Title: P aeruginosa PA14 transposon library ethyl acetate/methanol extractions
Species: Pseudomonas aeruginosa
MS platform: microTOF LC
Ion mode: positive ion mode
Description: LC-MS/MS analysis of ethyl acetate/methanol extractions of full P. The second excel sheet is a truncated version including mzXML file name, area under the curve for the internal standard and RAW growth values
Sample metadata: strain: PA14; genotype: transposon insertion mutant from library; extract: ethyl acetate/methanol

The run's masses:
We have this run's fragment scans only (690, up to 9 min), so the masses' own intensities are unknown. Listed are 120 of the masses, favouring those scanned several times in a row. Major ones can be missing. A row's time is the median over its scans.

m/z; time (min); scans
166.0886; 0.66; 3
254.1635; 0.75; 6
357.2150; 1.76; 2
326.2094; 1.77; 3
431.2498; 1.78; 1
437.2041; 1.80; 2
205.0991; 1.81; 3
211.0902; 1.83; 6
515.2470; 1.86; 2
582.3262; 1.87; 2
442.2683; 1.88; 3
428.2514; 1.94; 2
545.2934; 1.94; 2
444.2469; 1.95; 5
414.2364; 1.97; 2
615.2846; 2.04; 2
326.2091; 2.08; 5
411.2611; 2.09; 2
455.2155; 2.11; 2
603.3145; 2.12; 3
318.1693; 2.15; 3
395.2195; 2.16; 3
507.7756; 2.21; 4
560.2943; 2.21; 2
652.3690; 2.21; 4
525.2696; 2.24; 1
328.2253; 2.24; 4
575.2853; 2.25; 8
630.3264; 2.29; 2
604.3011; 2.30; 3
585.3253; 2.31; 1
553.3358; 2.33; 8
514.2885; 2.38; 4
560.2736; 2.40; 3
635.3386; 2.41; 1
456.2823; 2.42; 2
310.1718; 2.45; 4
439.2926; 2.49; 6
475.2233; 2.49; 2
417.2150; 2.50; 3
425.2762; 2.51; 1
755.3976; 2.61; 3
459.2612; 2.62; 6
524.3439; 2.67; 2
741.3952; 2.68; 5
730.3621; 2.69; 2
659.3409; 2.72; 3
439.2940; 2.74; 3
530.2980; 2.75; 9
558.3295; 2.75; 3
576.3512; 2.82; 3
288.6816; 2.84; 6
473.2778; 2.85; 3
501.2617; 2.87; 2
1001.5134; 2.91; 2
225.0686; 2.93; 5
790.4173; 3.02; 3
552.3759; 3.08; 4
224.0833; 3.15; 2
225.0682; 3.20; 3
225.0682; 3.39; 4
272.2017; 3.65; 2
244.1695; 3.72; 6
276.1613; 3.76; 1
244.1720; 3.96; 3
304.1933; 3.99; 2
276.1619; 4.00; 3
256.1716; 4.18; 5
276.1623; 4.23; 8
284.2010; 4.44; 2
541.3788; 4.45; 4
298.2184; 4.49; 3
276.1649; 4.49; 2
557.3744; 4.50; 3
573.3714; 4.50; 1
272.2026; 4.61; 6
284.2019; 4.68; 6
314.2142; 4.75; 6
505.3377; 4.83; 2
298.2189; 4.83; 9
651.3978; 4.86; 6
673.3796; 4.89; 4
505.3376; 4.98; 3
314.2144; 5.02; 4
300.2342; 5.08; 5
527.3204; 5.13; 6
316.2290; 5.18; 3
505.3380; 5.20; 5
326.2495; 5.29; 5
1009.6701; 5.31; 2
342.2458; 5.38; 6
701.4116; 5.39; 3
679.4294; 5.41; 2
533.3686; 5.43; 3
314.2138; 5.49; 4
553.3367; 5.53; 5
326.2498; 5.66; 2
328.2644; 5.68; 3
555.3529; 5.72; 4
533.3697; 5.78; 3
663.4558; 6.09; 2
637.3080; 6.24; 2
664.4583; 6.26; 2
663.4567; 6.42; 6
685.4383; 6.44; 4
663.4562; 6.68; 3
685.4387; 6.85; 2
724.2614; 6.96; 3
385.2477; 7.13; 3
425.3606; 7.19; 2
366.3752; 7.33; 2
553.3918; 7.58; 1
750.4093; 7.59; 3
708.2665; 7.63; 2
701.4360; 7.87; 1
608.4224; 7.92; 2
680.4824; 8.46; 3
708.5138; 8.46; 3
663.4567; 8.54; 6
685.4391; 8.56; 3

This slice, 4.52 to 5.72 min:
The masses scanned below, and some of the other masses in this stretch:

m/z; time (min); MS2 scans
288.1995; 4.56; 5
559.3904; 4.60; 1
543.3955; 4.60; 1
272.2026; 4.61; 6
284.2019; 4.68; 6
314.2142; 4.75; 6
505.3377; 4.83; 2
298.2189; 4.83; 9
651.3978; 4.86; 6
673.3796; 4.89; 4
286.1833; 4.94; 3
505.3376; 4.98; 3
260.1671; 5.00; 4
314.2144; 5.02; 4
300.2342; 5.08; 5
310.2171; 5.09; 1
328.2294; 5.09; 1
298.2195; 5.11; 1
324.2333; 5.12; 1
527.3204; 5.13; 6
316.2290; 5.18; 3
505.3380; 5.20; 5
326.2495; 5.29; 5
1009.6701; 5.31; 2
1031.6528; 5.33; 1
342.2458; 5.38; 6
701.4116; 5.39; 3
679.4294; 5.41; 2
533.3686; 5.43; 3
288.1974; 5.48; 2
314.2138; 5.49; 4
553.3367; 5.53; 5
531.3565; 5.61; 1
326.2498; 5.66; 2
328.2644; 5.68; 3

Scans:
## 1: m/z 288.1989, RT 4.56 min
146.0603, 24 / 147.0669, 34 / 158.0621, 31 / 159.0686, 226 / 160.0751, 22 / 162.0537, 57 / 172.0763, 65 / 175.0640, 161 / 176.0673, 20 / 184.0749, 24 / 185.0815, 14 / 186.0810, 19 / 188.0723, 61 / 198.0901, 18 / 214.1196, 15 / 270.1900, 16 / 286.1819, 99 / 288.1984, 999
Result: Ion formula probably C18H26NO2+. This scan alone may not settle the call.
Peaks:
  146.0603 = C9H8NO+
  160.0751 = C10H10NO+
  162.0537 = C9H8NO2+
  172.0763 = C11H10NO+
  188.0723 = C11H10NO2+
  288.1984 = precursor

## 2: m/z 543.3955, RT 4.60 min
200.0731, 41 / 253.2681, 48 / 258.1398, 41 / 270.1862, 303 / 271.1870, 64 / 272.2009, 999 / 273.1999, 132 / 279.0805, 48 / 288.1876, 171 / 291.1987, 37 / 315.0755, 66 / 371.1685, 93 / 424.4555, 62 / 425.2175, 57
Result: Ion formula probably C36H51N2O2+.
Peaks:
  270.1862 = C18H24NO+
  272.2009 = C18H26NO+
  279.0805 = C21H11O+

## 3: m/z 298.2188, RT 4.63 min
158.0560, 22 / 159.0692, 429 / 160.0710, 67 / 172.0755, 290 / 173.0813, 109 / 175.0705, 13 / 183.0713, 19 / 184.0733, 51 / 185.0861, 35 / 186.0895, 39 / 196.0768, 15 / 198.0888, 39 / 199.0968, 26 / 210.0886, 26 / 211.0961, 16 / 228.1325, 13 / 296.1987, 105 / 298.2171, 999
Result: Tentatively CCCCCCCCC=CCc1cc(=O)c2ccccc2[nH]1 or a related isomer (C20H27NO, [M+H]+). Likely class: Quinolines and derivatives.
Peaks:
  172.0755 = C11H10NO+
  186.0895 = C12H12NO+
  298.2171 = precursor

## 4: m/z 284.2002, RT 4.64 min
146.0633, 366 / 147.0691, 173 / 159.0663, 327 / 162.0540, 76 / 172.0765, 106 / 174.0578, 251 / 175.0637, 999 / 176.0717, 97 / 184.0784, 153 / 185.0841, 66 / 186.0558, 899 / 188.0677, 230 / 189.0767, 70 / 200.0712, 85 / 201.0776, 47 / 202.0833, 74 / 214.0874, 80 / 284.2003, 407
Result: Likely calcium adduct ion: CaC13H30N3O+.

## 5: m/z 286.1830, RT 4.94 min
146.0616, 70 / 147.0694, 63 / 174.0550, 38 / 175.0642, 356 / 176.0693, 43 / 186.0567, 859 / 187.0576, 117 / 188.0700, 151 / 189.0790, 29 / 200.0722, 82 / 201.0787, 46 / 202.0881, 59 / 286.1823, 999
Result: Likely calcium adduct ion: CaC15H29NNa+.

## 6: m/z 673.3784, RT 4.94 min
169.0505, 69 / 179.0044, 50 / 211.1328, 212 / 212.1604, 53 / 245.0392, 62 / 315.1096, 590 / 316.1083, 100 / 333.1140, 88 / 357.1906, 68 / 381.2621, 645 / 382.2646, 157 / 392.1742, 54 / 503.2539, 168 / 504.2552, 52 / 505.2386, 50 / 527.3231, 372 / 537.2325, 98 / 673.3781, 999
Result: Tentatively Rha-Rha-C10-C10, CCCCCCCC(CC(=O)O)OC(=O)CC(CCCCCCC)OC1OC(C)C(O)C(O)C1OC1OC(C)C(O)C(O)C1O or a related isomer (C32H58O13, [M+Na]+). Likely class: Fatty Acyls.
Peaks:
  169.0505 = C8H9O4+
  315.1096 = C14H19O8+
  503.2539 = C24H39O11+
  673.3781 = precursor

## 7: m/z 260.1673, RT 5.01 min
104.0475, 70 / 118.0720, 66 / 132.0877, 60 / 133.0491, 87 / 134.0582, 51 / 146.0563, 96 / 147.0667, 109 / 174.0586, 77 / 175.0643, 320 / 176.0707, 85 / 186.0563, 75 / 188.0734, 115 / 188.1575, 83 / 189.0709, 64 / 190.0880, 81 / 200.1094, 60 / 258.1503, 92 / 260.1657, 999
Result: [M+H]+ of C16H21NO2; best candidate, uncertain: 2-heptyl-3-hydroxy-4(1H)-Quinolone, CCCCCCCc1nc2ccccc2c(O)c1O.

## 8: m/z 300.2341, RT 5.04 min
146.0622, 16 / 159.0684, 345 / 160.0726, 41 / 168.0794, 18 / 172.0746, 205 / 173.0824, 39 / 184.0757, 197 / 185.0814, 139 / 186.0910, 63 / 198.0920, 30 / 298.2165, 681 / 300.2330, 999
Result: Composition C20H30NO+; not identified further.

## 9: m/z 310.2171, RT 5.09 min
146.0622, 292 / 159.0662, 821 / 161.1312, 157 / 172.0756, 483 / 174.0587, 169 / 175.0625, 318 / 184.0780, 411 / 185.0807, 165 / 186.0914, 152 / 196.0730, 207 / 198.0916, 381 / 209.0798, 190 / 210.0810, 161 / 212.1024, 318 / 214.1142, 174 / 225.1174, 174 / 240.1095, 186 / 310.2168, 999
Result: Ion formula probably C21H28NO+. Much of the strong signal is not assigned to this ion.

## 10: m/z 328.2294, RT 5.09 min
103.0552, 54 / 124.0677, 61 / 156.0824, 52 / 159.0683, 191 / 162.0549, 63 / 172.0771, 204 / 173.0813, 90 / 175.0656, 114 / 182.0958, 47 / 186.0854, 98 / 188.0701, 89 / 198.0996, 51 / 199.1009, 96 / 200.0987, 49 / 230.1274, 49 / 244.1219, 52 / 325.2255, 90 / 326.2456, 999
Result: C21H30NO2+; most likely C21H29NO2 as [M+H]+. No structure assigned. Much of the strong signal is not assigned to this ion.

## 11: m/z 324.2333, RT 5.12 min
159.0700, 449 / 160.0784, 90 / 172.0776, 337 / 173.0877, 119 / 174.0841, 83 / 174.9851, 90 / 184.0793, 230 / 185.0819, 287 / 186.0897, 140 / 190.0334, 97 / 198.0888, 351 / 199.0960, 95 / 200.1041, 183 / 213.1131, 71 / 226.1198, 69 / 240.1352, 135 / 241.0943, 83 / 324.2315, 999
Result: Composition C22H30NO+; not identified further.

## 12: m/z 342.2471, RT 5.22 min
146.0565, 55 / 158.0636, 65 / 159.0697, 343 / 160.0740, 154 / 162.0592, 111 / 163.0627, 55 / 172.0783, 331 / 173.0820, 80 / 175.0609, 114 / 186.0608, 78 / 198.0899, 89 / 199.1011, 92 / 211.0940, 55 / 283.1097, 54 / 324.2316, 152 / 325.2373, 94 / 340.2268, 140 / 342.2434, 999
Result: Ion formula probably C22H32NO2+. This scan alone may not settle the call.

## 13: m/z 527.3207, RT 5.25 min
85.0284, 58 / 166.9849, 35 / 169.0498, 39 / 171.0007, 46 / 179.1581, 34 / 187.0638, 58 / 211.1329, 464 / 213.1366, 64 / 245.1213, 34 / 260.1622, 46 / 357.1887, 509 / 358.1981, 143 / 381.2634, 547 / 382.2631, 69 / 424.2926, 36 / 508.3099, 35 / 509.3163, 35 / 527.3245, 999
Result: [M+Na]+ of C26H48O9; probably Rha-C10-C10, CCCCCCCC(CC(=O)O)OC(=O)CC(CCCCCCC)OC1OC(C)C(O)C(O)C1O or a near isomer. Likely class: Fatty Acyls.
Peaks:
  85.0284 = C4H5O2+
  169.0498 = C8H9O4+
  527.3245 = precursor

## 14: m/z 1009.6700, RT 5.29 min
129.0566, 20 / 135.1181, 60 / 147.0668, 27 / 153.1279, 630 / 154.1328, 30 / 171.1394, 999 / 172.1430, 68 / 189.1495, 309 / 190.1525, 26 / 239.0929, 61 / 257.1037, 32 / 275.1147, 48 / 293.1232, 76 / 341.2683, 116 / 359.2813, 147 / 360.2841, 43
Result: Tentatively Rha-C10-C10, CCCCCCCC(CC(=O)O)OC(=O)CC(CCCCCCC)OC1OC(C)C(O)C(O)C1O or a related isomer (C26H48O9, [2M+H]+). Likely class: Fatty Acyls. Another ion of the same compound would help confirm this.
Peaks:
  135.1181 = C10H15+
  153.1279 = C10H17O+
  171.1394 = C10H19O2+
  189.1495 = C10H21O3+
  239.0929 = C12H15O5+
  275.1147 = C12H19O7+
  293.1232 = C12H21O8+
  341.2683 = C20H37O4+
  359.2813 = C20H39O5+

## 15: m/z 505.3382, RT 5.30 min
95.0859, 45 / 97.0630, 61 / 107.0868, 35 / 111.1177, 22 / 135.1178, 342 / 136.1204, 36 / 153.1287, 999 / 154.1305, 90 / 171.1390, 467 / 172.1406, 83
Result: Comes out with scan 13, and the two masses fit one molecule, C26H48O9, as [M+Na]+ there and [M+H]+ here. [M+H]+ of C26H48O9; probably Rha-C10-C10, CCCCCCCC(CC(=O)O)OC(=O)CC(CCCCCCC)OC1OC(C)C(O)C(O)C1O or a near isomer. Likely class: Fatty Acyls.
Peaks:
  95.0859 = C7H11+
  97.0630 = C6H9O+
  135.1178 = C10H15+
  153.1287 = C10H17O+
  171.1390 = C10H19O2+

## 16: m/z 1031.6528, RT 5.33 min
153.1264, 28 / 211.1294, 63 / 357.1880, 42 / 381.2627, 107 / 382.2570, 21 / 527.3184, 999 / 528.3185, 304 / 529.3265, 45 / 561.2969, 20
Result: Elutes with scan 14, and together they fit one molecule, C26H48O9, as [2M+H]+ there and [2M+Na]+ here. That would make the ion C52H96NaO18+.

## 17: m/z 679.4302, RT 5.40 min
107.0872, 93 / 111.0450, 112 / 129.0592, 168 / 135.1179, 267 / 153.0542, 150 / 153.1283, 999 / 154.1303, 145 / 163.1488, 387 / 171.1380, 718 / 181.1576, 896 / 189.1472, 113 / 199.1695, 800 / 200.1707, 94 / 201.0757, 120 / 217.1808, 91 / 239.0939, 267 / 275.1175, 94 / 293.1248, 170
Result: Tentatively CCCCCCCCCC(CC(=O)OC(CCCCCCC)CC(=O)O)OC1OC(C)C(O)C(O)C1OC1OC(C)C(O)C(O)C1O or a related isomer (C34H62O13, [M+H]+).
Peaks:
  107.0872 = C8H11+
  111.0450 = C6H7O2+
  135.1179 = C10H15+
  153.0542 = C8H9O3+
  153.1283 = C10H17O+
  163.1488 = C12H19+
  171.1380 = C10H19O2+
  181.1576 = C12H21O+
  189.1472 = C10H21O3+
  199.1695 = C12H23O2+
  201.0757 = C9H13O5+
  217.1808 = C12H25O3+
  239.0939 = C12H15O5+
  293.1248 = C12H21O8+
Ranked candidates for C34H62O13 [M+H]+:
  CCCCCCCCCC(CC(=O)OC(CCCCCCC)CC(=O)O)OC1OC(C)C(O)C(O)C1OC1OC(C)C(O)C(O)C1O (0.18)
  CCCCCCCCCC(CC(=O)O)OC(=O)CC(CCCCCCC)OC1OC(C)C(O)C(O)C1OC1OC(C)C(O)C(O)C1O (0.14)
  other (0.68)

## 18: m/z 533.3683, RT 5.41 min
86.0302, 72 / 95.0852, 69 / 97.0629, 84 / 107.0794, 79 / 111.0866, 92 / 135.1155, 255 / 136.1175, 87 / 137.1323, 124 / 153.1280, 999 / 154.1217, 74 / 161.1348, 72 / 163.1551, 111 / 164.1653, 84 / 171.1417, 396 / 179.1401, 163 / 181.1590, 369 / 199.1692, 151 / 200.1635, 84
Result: C28H53O9+; most likely C28H52O9 as [M+H]+. No structure assigned. Likely class: Fatty Acyls.
Peaks:
  95.0852 = C7H11+
  97.0629 = C6H9O+
  135.1155 = C10H15+
  137.1323 = C10H17+
  153.1280 = C10H17O+
  181.1590 = C12H21O+
  199.1692 = C12H23O2+
Ranked candidates for C28H52O9 [M+H]+:
  CCCCCCCCCC(CC(=O)OC(CCCCCCC)CC(=O)O)OC1OC(C)C(O)C(O)C1O (0.24)
  CCCCCCCCCC(CC(=O)O)OC(=O)CC(CCCCCCC)OC1OC(C)C(O)C(O)C1O (0.23)
  other (0.53)

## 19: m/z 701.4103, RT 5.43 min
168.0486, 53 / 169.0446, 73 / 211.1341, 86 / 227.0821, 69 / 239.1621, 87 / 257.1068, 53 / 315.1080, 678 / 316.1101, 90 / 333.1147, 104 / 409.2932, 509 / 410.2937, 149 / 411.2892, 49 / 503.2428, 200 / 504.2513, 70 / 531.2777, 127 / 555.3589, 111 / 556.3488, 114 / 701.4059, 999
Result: Elutes with scan 17, and the two masses fit one molecule, C34H62O13, as [M+H]+ there and [M+Na]+ here. From this scan alone: Tentatively CCCCCCCCCC(CC(=O)O)OC(=O)CC(CCCCCCC)OC1OC(C)C(O)C(O)C1OC1OC(C)C(O)C(O)C1O or a related isomer (C34H62O13, [M+Na]+). Likely class: Fatty Acyls.
Peaks:
  211.1341 = C12H19O3+
  701.4059 = precursor
Ranked candidates for C34H62O13 [M+Na]+:
  CCCCCCCCCC(CC(=O)O)OC(=O)CC(CCCCCCC)OC1OC(C)C(O)C(O)C1OC1OC(C)C(O)C(O)C1O (0.38)
  other (0.62)

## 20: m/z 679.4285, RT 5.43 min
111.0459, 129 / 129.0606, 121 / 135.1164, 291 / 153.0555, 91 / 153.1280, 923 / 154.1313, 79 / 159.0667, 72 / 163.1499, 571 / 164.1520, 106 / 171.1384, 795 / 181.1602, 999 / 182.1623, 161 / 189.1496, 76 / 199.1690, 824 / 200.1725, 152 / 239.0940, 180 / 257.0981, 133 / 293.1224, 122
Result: Tentatively CCCCCCCCCC(CC(=O)OC(CCCCCCC)CC(=O)O)OC1OC(C)C(O)C(O)C1OC1OC(C)C(O)C(O)C1O or a related isomer (C34H62O13, [M+H]+). Likely class: Fatty Acyls.
Peaks:
  111.0459 = C6H7O2+
  135.1164 = C10H15+
  153.0555 = C8H9O3+
  153.1280 = C10H17O+
  159.0667 = C7H11O4+
  163.1499 = C12H19+
  171.1384 = C10H19O2+
  181.1602 = C12H21O+
  189.1496 = C10H21O3+
  199.1690 = C12H23O2+
  239.0940 = C12H15O5+
  257.0981 = C19H13O+
  293.1224 = C12H21O8+
Ranked candidates for C34H62O13 [M+H]+:
  CCCCCCCCCC(CC(=O)OC(CCCCCCC)CC(=O)O)OC1OC(C)C(O)C(O)C1OC1OC(C)C(O)C(O)C1O (0.18)
  CCCCCCCCCC(CC(=O)O)OC(=O)CC(CCCCCCC)OC1OC(C)C(O)C(O)C1OC1OC(C)C(O)C(O)C1O (0.14)
  other (0.68)

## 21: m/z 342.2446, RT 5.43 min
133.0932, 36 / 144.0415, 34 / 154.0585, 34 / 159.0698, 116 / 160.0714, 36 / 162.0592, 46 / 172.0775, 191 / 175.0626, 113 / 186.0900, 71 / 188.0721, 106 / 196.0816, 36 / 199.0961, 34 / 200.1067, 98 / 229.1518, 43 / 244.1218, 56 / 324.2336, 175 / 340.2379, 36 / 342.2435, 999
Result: Ion formula probably C22H32NO2+.
Peaks:
  172.0775 = C11H10NO+
  186.0900 = C12H12NO+
  188.0721 = C11H10NO2+
  200.1067 = C13H14NO+
  324.2336 = C22H30NO+ (H2O lost)
Ranked candidates for C22H31NO2 [M+H]+:
  12-(8-methoxyquinolin-2-yl)dodec-1-en-1-ol, COc1cccc2ccc(CCCCCCCCCCC=CO)nc12 (0.21)
  9-[8-(cyclopropylmethoxy)quinolin-2-yl]nonan-1-ol, OCCCCCCCCCc1ccc2cccc(OCC3CC3)c2n1 (0.06)
  1-(8-hydroxy-2-methylquinolin-5-yl)dodecan-1-one, CCCCCCCCCCCC(=O)c1ccc(O)c2nc(C)ccc12 (0.05)
  other (0.68)

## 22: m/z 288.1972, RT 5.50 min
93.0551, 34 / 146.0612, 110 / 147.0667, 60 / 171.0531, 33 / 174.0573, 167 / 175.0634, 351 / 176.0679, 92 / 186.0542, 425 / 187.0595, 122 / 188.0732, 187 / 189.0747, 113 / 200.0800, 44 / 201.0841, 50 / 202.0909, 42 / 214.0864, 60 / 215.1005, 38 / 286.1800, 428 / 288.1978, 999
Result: Likely calcium adduct ion: CaC17H30N+.

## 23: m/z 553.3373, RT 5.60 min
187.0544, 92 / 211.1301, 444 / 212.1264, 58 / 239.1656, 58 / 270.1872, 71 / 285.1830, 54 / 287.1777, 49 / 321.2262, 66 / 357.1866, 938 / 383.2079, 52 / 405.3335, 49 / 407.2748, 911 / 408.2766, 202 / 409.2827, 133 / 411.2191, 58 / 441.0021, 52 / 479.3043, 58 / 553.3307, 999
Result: C28H50NaO9+; most likely C28H50O9 as [M+Na]+. No structure assigned. Likely class: Fatty Acyls. This scan alone may not settle the call.
Peaks:
  211.1301 = C10H20NaO3+
  239.1656 = C14H23O3+
  321.2262 = C16H33O6+
  407.2748 = C22H40NaO5+
  409.2827 = C20H41O8+
  479.3043 = C27H43O7+
  553.3307 = precursor
Ranked candidates for C28H50O9 [M+Na]+:
  CCCCCCC=CCC(CC(=O)OC(CCCCCCC)CC(=O)O)OC1OC(C)C(O)C(O)C1O (0.18)
  CCCCCCCC=CC(CC(=O)O)OC(=O)CC(CCCCCCC)OC1OC(C)C(O)C(O)C1O (in silico) (0.06)
  other (0.76)

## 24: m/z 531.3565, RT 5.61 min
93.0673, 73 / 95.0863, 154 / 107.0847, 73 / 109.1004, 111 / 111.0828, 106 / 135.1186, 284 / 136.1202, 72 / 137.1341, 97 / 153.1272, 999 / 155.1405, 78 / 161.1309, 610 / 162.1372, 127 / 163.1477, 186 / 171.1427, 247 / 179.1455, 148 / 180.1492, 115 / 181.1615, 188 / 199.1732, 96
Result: Appears at about the same time as scan 23, and the two masses fit one molecule, C28H50O9, as [M+Na]+ there and [M+H]+ here. So this ion is probably C28H51O9+.
Peaks:
  95.0863 = C7H11+
  107.0847 = C8H11+
  109.1004 = C8H13+
  135.1186 = C10H15+
  137.1341 = C10H17+
  153.1272 = C10H17O+
  161.1309 = C12H17+
  163.1477 = C12H19+
Ranked candidates for C28H50O9 [M+H]+:
  CCCCC=CCCCC(CC(=O)OC(CCCCCCC)CC(=O)O)OC1OC(C)C(O)C(O)C1O (0.22)
  CCCCCCC=CCC(CC(=O)OC(CCCCCCC)CC(=O)O)OC1OC(C)C(O)C(O)C1O (0.20)
  other (0.58)

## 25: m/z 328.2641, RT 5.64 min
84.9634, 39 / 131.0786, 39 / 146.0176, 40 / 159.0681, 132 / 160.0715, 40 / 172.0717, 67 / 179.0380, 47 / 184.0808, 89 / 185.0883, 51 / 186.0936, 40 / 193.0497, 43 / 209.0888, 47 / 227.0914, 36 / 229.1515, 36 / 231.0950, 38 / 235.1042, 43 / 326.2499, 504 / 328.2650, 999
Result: Ion formula probably C22H34NO+. This scan alone may not settle the call.

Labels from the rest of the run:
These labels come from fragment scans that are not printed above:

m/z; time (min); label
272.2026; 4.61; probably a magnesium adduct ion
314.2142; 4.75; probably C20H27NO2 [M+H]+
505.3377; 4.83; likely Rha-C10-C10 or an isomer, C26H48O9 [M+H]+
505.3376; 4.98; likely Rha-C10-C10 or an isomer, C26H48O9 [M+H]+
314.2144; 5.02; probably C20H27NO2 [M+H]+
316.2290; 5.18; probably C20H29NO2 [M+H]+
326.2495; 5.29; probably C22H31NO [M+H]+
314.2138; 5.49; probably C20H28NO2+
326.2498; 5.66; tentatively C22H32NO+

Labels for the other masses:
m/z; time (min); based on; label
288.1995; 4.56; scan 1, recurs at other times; tentatively C18H26NO2+ (perhaps background, or a peak's tail)
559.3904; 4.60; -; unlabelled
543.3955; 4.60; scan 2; tentatively C36H51N2O2+
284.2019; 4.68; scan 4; probably a calcium adduct ion
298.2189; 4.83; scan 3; tentatively CCCCCCCCC=CCc1cc(=O)c2ccccc2[nH]1 or an isomer, C20H27NO [M+H]+
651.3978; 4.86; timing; probably [M+H]+ of the molecule that gives 673.3796 (tentatively Rha-Rha-C10-C10 or an isomer)
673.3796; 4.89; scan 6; tentatively Rha-Rha-C10-C10 or an isomer, C32H58O13 [M+Na]+
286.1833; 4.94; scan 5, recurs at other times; probably a calcium adduct ion (perhaps background, or a peak's tail)
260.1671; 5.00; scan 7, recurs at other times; tentatively 2-heptyl-3-hydroxy-4(1H)-Quinolone, C16H21NO2 [M+H]+ (perhaps background, or a peak's tail)
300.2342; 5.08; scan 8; probably C20H30NO+
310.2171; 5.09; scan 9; tentatively C21H28NO+ (the spectrum may be mixed)
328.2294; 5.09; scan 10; probably C21H29NO2 [M+H]+ (the spectrum may be mixed)
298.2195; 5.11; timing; probably [M+H-H2O]+ of the molecule that gives 316.2290 (C20H29NO2)
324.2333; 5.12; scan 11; probably C22H30NO+
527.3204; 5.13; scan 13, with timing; probably [M+Na]+ of the molecule that gives 505.3380 (likely Rha-C10-C10 or an isomer)
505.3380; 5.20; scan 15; likely Rha-C10-C10 or an isomer, C26H48O9 [M+H]+
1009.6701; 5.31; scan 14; tentatively Rha-C10-C10 or an isomer, C26H48O9 [2M+H]+
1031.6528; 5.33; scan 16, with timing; probably [2M+Na]+ of the molecule that gives 1009.6701 (tentatively Rha-C10-C10 or an isomer)
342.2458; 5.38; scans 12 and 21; tentatively C22H32NO2+
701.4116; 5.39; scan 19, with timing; tentatively CCCCCCCCCC(CC(=O)O)OC(=O)CC(CCCCCCC)OC1OC(C)C(O)C(O)C1OC1OC(C)C(O)C(O)C1O or an isomer, C34H62O13 [M+Na]+, though it may just be [M+Na]+ of the molecule that gives 679.4294 (C34H62O13)
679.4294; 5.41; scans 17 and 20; tentatively CCCCCCCCCC(CC(=O)OC(CCCCCCC)CC(=O)O)OC1OC(C)C(O)C(O)C1OC1OC(C)C(O)C(O)C1O or an isomer, C34H62O13 [M+H]+
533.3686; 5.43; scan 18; probably C28H52O9 [M+H]+
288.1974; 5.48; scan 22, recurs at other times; probably a calcium adduct ion (perhaps background, or a peak's tail)
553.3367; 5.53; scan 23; probably C28H50O9 [M+Na]+
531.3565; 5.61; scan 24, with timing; probably [M+H]+ of the molecule that gives 553.3367 (C28H50O9)
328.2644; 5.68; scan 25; tentatively C22H34NO+

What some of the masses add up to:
- At 4.89 min, 2 masses probably come from one molecule, tentatively Rha-Rha-C10-C10 or an isomer (C32H58O13): 673.3796 [M+Na]+ and 651.3978 [M+H]+.
- At 5.18 min, 2 masses probably come from one molecule, C20H29NO2: 316.2290 [M+H]+ and 298.2195 [M+H-H2O]+.
- At 5.20 min, 2 masses probably come from one molecule, likely Rha-C10-C10 or an isomer (C26H48O9): 505.3380 [M+H]+ and 527.3204 [M+Na]+.
- At 5.31 min, 2 masses probably come from one molecule, tentatively Rha-C10-C10 or an isomer (C26H48O9): 1009.6701 [2M+H]+ and 1031.6528 [2M+Na]+.
- At 5.53 min, 2 masses probably come from one molecule, C28H50O9: 553.3367 [M+Na]+ and 531.3565 [M+H]+.